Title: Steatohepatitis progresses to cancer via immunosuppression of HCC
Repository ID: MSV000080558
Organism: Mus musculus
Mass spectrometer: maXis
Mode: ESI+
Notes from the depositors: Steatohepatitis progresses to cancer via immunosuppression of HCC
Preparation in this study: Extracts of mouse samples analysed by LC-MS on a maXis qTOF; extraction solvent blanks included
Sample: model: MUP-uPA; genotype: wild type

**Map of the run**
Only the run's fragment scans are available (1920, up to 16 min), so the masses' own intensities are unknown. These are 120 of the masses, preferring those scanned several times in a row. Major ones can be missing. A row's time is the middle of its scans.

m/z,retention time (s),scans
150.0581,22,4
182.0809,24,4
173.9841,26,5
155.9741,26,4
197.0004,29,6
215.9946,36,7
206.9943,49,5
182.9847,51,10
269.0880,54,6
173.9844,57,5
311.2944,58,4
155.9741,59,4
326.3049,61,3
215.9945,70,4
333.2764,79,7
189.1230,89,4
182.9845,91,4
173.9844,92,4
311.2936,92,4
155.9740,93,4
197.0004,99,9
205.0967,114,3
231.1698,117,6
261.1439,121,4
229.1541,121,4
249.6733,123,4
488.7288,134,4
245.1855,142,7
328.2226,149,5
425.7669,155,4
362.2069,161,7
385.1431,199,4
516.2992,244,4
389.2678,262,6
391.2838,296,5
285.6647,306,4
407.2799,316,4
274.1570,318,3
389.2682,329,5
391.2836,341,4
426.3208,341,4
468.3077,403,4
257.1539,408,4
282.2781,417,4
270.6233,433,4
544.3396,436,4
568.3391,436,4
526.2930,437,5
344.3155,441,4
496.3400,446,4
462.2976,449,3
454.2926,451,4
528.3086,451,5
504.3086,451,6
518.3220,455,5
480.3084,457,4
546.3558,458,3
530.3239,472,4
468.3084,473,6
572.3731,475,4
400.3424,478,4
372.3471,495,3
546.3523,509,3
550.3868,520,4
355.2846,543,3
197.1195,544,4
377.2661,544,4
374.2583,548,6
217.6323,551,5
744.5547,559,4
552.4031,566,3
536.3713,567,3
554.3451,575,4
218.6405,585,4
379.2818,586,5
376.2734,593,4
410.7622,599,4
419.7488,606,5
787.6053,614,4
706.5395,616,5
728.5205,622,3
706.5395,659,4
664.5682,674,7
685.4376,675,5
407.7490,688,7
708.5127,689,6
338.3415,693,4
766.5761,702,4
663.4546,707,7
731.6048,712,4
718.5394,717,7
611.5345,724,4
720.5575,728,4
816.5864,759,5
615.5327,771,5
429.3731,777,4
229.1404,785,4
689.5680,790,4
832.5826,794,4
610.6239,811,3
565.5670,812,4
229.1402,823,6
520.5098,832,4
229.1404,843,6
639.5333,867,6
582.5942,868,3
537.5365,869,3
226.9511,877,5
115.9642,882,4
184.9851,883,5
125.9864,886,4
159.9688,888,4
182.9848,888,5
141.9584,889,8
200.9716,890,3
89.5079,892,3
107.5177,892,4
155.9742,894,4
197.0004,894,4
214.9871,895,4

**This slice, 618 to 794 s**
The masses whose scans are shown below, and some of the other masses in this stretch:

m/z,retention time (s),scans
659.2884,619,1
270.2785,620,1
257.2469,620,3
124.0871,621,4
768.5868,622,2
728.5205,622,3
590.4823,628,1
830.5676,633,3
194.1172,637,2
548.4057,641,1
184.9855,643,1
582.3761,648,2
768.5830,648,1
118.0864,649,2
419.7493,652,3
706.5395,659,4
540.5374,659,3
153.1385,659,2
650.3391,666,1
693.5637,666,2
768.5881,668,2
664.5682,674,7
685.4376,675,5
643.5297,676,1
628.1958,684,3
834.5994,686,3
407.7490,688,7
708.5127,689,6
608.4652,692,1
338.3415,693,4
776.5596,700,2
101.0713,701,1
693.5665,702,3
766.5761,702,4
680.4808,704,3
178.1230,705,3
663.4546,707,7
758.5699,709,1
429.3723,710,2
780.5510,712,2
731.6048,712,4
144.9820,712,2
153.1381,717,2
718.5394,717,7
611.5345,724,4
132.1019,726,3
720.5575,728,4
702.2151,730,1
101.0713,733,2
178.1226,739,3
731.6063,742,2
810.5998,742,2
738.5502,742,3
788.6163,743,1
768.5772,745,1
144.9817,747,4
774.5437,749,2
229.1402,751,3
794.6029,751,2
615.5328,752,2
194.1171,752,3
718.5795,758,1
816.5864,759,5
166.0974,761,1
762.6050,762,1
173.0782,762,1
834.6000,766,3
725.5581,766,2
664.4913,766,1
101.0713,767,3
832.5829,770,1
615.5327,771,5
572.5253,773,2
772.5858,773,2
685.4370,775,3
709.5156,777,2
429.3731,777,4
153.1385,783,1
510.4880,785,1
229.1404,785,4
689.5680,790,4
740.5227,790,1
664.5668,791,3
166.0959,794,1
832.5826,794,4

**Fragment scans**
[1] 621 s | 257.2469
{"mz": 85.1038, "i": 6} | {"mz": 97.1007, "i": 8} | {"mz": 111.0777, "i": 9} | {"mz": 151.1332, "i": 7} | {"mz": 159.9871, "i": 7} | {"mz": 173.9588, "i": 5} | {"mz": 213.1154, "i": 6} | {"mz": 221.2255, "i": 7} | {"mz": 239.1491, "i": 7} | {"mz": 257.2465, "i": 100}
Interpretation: Likely formula C16H32O2 ([M+H]+, ion C16H33O2+).

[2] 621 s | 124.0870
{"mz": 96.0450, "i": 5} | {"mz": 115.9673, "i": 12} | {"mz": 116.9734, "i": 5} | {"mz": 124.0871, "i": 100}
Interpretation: Ion formula probably C6H10N3+.

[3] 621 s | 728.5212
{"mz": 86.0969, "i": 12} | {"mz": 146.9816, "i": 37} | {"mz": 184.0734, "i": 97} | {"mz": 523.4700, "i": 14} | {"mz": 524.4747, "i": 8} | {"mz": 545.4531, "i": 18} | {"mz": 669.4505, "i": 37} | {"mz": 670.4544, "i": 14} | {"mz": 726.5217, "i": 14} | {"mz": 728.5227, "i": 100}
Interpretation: Ion formula probably C38H76NNaO8P+. Likely class: Glycerophospholipids.
Fragment ions:
728.5227 precursor
545.4531 C33H62NaO4+
146.9816 C2H5NaO4P+
86.0969 C5H12N+

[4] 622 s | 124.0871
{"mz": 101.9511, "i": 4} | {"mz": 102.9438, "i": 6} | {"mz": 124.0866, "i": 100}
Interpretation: Ion formula probably C6H10N3+. A better scan would help confirm this.

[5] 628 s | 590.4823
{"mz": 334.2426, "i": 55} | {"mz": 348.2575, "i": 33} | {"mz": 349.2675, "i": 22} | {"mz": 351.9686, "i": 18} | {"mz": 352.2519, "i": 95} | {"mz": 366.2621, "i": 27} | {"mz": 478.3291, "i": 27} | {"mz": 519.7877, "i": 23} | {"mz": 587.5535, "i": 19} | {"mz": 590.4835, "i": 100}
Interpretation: Ion formula probably C33H68NO5S+. A better scan would help confirm this.

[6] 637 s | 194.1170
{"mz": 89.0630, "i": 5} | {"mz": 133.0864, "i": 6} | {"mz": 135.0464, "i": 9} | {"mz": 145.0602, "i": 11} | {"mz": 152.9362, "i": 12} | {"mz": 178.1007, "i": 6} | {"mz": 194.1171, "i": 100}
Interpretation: Composition C11H16NO2+; not identified further. A better scan would help confirm this.

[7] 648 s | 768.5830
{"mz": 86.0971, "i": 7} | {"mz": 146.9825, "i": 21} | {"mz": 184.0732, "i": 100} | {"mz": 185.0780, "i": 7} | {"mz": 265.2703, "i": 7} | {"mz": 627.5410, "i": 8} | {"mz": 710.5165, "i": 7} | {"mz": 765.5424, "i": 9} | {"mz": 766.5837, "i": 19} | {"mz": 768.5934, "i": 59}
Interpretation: Fragments with one fitting formula: 86.0971 C5H12N+. No formula scored well. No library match.

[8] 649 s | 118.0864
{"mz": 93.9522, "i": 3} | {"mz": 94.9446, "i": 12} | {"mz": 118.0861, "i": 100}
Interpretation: Ion formula probably C5H12NO2+.

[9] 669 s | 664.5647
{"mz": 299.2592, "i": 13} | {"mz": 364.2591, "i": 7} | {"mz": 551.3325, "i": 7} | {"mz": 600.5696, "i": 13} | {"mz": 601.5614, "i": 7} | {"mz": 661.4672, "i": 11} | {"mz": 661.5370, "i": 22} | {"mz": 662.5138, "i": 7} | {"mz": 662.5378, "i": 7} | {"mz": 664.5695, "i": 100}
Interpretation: Candidate ion formulas, none certain: C37H79NO6P+ 0.12. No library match.

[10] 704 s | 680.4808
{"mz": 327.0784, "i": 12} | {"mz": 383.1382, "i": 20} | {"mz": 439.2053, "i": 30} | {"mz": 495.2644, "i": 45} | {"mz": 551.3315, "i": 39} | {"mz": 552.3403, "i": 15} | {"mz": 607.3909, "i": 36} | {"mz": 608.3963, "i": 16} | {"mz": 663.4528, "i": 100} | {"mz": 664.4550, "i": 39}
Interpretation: Likely Tris(2,4-di-tert-butylphenyl)phosphate, CC(C)(C)c1ccc(OP(=O)(Oc2ccc(C(C)(C)C)cc2C(C)(C)C)Oc2ccc(C(C)(C)C)cc2C(C)(C)C)c(C(C)(C)C)c1 (C42H63O4P, [M+NH4]+).
Fragment ions:
663.4528 C42H64O4P+
607.3909 C38H56O4P+
495.2644 C30H40O4P+
439.2053 C26H32O4P+
327.0784 C18H16O4P+
Chance of each structure for C42H63O4P [M+NH4]+:
0.77 Tris(2,4-di-tert-butylphenyl)phosphate, CC(C)(C)c1ccc(OP(=O)(Oc2ccc(C(C)(C)C)cc2C(C)(C)C)Oc2ccc(C(C)(C)C)cc2C(C)(C)C)c(C(C)(C)C)c1
0.23 other

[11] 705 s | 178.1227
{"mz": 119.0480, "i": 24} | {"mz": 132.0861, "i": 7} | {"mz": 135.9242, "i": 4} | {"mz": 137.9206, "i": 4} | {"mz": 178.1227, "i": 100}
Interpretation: Ion formula probably C11H16NO+.

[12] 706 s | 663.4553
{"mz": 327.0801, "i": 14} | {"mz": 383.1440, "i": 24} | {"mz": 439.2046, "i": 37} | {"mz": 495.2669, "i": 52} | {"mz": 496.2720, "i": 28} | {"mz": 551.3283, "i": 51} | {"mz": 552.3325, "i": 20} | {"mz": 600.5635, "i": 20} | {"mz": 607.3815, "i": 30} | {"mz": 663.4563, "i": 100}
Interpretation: Comes out with scan 10, and the two masses fit one molecule, C42H63O4P, as [M+NH4]+ there and [M+H]+ here. That would make the ion C42H64O4P+.
Fragment ions:
663.4563 precursor
551.3283 C34H48O4P+
496.2720 C30H41O4P+•
495.2669 C30H40O4P+
439.2046 C26H32O4P+
Chance of each structure for C42H63O4P [M+H]+:
0.34 Tris(2,4-di-tert-butylphenyl)phosphate, CC(C)(C)c1ccc(OP(=O)(Oc2ccc(C(C)(C)C)cc2C(C)(C)C)Oc2ccc(C(C)(C)C)cc2C(C)(C)C)c(C(C)(C)C)c1
0.66 other

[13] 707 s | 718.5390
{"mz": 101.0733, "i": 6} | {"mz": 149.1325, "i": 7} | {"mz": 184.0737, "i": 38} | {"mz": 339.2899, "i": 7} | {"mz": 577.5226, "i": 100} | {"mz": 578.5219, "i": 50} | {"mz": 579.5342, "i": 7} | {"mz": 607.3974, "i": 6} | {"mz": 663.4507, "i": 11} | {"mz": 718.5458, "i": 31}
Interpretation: Composition C39H77NO8P+; not identified further. A better scan would help confirm this.

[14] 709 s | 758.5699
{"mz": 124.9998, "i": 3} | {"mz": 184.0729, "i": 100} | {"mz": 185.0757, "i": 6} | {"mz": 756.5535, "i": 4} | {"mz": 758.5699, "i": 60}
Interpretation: Fragments are those of a phosphatidylcholine. Mass fits PC 34:2, C42H80NO8P, as [M+H]+. Sum composition; the individual chains are not resolved.
Fragment ions:
758.5699 precursor
184.0729 C5H15NO4P+

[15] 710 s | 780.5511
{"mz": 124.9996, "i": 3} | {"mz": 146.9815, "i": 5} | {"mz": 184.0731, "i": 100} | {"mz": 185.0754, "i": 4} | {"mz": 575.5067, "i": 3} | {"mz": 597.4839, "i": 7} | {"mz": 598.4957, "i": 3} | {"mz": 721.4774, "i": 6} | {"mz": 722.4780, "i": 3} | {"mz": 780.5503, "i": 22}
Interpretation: Comes out with scan 14, and the two masses fit one molecule, C42H80NO8P, as [M+H]+ there and [M+Na]+ here. That would make the ion C42H80NNaO8P+.
Fragment ions:
780.5503 precursor
721.4774 C39H71NaO8P+
146.9815 C2H5NaO4P+

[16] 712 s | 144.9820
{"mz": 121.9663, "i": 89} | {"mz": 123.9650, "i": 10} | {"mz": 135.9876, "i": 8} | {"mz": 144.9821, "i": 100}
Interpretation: Likely inorganic or metal-containing ion. A better scan would help confirm this.

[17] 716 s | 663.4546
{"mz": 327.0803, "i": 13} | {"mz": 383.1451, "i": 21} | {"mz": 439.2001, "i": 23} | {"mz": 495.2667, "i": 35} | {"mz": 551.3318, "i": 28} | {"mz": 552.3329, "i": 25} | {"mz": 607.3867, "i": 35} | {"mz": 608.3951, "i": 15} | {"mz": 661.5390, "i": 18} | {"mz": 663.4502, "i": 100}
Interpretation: This mass peaks at the same time as that of scan 10, and the two masses fit one molecule, C42H63O4P, as [M+NH4]+ there and [M+H]+ here. [M+H]+ of C42H63O4P; best candidate, uncertain: Tris(2,4-di-tert-butylphenyl)phosphate, CC(C)(C)c1ccc(OP(=O)(Oc2ccc(C(C)(C)C)cc2C(C)(C)C)Oc2ccc(C(C)(C)C)cc2C(C)(C)C)c(C(C)(C)C)c1.

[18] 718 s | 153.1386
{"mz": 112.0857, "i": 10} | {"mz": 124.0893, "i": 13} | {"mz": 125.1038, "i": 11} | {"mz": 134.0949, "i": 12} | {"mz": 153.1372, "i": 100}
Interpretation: Ion formula probably C9H17N2+.

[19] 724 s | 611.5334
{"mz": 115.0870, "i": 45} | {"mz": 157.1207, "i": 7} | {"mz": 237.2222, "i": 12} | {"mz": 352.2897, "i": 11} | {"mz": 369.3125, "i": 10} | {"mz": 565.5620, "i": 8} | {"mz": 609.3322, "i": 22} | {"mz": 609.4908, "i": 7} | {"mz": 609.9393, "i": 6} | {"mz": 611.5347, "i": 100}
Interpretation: Composition C36H71N2O5+; not identified further. A better scan would help confirm this.

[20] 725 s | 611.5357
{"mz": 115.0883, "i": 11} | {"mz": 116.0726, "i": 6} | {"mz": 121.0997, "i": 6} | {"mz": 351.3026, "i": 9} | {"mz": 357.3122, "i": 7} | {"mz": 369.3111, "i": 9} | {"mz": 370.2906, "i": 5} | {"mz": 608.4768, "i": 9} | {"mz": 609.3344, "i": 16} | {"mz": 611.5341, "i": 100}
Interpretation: Ion formula probably C36H71N2O5+.

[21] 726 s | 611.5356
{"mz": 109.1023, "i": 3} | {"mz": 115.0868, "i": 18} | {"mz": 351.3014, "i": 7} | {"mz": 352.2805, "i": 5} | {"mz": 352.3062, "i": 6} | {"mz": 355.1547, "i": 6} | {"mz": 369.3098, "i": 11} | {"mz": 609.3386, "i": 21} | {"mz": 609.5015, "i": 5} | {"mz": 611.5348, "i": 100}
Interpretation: Ion formula probably C36H71N2O5+.

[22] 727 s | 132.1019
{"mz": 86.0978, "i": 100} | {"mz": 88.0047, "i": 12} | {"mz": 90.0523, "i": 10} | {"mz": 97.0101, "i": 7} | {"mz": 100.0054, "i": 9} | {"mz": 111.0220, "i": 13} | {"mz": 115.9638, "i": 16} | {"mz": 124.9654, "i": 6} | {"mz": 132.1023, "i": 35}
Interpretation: Composition C6H14NO2+; not identified further. A better scan would help confirm this.

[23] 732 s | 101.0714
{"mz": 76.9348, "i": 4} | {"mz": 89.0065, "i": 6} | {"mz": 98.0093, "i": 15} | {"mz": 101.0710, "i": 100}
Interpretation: Ion formula probably C4H9N2O+.

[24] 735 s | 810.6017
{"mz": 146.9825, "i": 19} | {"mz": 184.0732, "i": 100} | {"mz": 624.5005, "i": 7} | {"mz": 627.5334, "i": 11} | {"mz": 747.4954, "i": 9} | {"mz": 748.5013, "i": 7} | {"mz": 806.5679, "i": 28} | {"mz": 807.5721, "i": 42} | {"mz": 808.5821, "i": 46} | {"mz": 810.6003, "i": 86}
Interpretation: Composition C46H85NO8P+; not identified further. A better scan would help confirm this.

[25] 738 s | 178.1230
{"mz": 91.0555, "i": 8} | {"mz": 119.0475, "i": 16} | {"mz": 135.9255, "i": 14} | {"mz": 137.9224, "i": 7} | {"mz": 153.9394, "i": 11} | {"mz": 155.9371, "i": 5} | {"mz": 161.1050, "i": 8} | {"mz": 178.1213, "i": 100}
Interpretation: Ion formula probably C11H16NO+. A better scan would help confirm this.

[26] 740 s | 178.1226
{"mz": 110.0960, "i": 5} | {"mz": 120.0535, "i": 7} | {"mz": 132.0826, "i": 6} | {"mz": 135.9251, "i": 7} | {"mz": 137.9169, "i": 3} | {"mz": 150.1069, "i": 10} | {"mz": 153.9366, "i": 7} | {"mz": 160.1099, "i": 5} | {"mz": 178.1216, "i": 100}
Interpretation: Likely formula C11H15NO ([M+H]+, ion C11H16NO+).

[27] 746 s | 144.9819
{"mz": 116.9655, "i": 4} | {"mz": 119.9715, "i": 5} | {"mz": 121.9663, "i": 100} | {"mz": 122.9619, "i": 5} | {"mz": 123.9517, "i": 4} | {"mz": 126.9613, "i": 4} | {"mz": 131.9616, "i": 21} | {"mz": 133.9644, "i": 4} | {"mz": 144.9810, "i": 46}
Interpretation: Likely inorganic or metal-containing ion.

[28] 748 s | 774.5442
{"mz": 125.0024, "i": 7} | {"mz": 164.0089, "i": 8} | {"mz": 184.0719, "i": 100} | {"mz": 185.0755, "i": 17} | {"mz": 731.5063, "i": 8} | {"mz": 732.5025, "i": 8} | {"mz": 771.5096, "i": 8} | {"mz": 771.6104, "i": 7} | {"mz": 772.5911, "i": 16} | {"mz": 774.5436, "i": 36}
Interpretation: Ion formula probably C45H77NO7P+. A better scan would help confirm this.
Fragment ions:
774.5436 precursor

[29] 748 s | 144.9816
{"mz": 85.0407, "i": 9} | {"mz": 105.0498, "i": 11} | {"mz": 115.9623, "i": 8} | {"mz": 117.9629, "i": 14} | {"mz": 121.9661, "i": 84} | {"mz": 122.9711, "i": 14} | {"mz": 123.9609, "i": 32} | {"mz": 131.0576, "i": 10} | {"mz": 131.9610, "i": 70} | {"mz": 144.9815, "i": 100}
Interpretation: Likely inorganic or metal-containing ion.

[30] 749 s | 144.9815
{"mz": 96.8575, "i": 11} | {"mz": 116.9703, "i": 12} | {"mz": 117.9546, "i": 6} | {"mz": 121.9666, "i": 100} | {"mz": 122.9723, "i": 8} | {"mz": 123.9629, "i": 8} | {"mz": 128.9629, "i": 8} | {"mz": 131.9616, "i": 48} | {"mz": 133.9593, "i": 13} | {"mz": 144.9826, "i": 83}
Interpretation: Likely inorganic or metal-containing ion.

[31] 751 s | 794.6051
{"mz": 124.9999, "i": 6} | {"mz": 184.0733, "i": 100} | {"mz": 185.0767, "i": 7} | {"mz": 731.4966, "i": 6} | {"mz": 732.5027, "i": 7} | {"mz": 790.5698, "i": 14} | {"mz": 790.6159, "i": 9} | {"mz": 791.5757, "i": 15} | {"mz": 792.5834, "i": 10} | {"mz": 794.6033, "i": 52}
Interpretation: Ion formula probably C46H85NO7P+.
Fragment ions:
794.6033 precursor
184.0733 C5H15NO4P+
124.9999 C2H6O4P+

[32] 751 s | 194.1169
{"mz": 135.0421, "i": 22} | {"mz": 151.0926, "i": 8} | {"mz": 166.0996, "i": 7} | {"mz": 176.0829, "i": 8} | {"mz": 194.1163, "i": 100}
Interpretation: Ion formula probably C11H16NO2+. A better scan would help confirm this.

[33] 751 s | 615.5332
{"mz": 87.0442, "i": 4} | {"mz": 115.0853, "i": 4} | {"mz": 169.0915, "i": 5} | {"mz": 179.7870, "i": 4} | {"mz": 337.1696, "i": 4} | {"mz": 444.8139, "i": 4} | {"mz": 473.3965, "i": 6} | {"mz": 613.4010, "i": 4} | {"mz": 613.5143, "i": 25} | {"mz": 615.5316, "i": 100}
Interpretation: Ion formula probably C40H71O4+. A better scan would help confirm this.

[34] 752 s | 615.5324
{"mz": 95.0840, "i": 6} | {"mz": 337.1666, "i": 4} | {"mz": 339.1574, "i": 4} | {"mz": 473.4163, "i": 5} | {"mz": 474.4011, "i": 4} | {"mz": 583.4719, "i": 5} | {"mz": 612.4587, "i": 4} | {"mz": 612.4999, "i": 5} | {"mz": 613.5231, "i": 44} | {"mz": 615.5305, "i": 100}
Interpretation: Ion formula probably C40H71O4+. A better scan would help confirm this.

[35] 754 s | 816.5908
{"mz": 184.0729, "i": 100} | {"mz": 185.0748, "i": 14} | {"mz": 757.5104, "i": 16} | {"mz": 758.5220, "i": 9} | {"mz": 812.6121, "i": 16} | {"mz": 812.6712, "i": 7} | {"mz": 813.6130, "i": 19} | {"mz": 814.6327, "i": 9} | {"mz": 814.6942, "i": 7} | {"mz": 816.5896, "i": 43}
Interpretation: Ion formula probably C46H84NNaO7P+. This ion alone may not settle the call.
Fragment ions:
816.5896 precursor
757.5104 C43H75NaO7P+

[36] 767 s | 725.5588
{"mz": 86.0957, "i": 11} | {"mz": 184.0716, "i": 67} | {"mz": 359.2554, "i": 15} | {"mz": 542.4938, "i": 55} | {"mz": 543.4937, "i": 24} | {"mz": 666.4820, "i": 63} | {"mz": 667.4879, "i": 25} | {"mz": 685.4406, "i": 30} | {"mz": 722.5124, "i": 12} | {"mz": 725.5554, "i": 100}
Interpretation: Ion formula probably C41H78N2O6P+.

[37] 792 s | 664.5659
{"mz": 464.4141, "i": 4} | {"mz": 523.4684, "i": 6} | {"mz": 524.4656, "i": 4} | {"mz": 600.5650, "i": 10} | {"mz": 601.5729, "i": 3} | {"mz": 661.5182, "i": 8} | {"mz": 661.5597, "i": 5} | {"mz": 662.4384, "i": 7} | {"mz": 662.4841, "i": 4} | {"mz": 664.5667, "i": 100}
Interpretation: No formula scored well. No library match.

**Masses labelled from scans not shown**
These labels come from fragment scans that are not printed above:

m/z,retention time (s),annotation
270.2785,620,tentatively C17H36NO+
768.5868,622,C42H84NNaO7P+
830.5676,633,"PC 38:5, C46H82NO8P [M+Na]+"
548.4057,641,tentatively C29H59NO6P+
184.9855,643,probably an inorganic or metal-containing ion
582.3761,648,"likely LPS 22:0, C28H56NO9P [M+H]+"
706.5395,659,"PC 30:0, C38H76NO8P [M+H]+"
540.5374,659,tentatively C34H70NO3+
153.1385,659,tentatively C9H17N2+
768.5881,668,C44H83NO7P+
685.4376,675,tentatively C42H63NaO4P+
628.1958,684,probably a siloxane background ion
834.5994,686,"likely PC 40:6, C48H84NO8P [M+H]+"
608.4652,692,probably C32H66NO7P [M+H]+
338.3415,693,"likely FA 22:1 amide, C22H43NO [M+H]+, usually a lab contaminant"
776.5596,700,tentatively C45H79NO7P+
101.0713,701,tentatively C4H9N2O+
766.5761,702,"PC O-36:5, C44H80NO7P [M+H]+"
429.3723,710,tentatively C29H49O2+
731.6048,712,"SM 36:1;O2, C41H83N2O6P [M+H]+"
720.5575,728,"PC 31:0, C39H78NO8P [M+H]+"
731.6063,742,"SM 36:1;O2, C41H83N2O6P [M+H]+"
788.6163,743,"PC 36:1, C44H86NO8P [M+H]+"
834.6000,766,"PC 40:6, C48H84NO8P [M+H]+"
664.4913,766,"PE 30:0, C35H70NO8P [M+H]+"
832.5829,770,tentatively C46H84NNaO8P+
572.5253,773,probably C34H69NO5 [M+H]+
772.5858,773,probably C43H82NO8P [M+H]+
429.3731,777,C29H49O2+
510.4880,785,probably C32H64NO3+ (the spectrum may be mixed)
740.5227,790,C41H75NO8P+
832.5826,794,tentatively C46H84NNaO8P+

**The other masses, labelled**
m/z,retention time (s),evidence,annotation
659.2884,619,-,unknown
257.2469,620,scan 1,probably C16H32O2 [M+H]+
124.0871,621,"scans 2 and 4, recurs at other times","tentatively C6H10N3+ (perhaps background, or a peak's tail)"
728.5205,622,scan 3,tentatively C38H76NNaO8P+
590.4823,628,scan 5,tentatively C33H68NO5S+
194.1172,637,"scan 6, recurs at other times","probably C11H16NO2+ (perhaps background, or a peak's tail)"
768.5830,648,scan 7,unknown
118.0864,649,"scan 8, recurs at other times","tentatively C5H12NO2+ (perhaps background, or a peak's tail)"
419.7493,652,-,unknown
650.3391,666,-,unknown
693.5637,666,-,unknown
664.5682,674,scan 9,unknown
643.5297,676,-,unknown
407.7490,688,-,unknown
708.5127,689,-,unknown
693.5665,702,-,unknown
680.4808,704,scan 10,"likely Tris(2,4-di-tert-butylphenyl)phosphate, C42H63O4P [M+NH4]+, usually a lab contaminant"
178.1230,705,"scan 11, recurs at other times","tentatively C11H16NO+ (perhaps background, or a peak's tail)"
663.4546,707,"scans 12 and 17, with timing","probably [M+H]+ of the molecule that gives 680.4808 (likely Tris(2,4-di-tert-butylphenyl)phosphate), usually a lab contaminant"
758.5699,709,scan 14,"PC 34:2, C42H80NO8P [M+H]+"
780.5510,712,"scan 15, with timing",probably [M+Na]+ of the molecule that gives 758.5699 (PC 34:2)
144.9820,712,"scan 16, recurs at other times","probably an inorganic or metal-containing ion (perhaps background, or a peak's tail)"
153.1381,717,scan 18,tentatively C9H17N2+
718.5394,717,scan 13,probably C39H77NO8P+
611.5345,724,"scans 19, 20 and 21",probably C36H71N2O5+
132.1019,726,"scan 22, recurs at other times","probably C6H14NO2+ (perhaps background, or a peak's tail)"
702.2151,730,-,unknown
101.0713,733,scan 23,tentatively C4H9N2O+
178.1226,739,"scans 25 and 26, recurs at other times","probably C11H15NO [M+H]+ (perhaps background, or a peak's tail)"
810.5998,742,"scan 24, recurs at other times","probably C46H85NO8P+ (perhaps background, or a peak's tail)"
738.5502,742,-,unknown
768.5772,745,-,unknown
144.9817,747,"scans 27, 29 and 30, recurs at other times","probably an inorganic or metal-containing ion (perhaps background, or a peak's tail)"
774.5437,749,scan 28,tentatively C45H77NO7P+
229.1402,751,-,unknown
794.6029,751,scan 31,tentatively C46H85NO7P+
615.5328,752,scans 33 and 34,tentatively C40H71O4+
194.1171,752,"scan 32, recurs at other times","tentatively C11H16NO2+ (perhaps background, or a peak's tail)"
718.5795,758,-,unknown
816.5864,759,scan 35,tentatively C46H84NNaO7P+
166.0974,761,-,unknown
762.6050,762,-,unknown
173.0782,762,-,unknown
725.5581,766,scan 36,tentatively C41H78N2O6P+
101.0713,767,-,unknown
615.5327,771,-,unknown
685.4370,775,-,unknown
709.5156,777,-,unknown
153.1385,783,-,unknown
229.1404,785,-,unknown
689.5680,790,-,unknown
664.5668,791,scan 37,unknown
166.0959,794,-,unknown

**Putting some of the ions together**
- At 704 s, 2 masses probably come from one molecule, likely Tris(2,4-di-tert-butylphenyl)phosphate (C42H63O4P), usually a lab contaminant: 680.4808 [M+NH4]+ and 663.4546 [M+H]+.
- At 709 s, 2 masses probably come from one molecule, PC 34:2 (C42H80NO8P): 758.5699 [M+H]+ and 780.5510 [M+Na]+.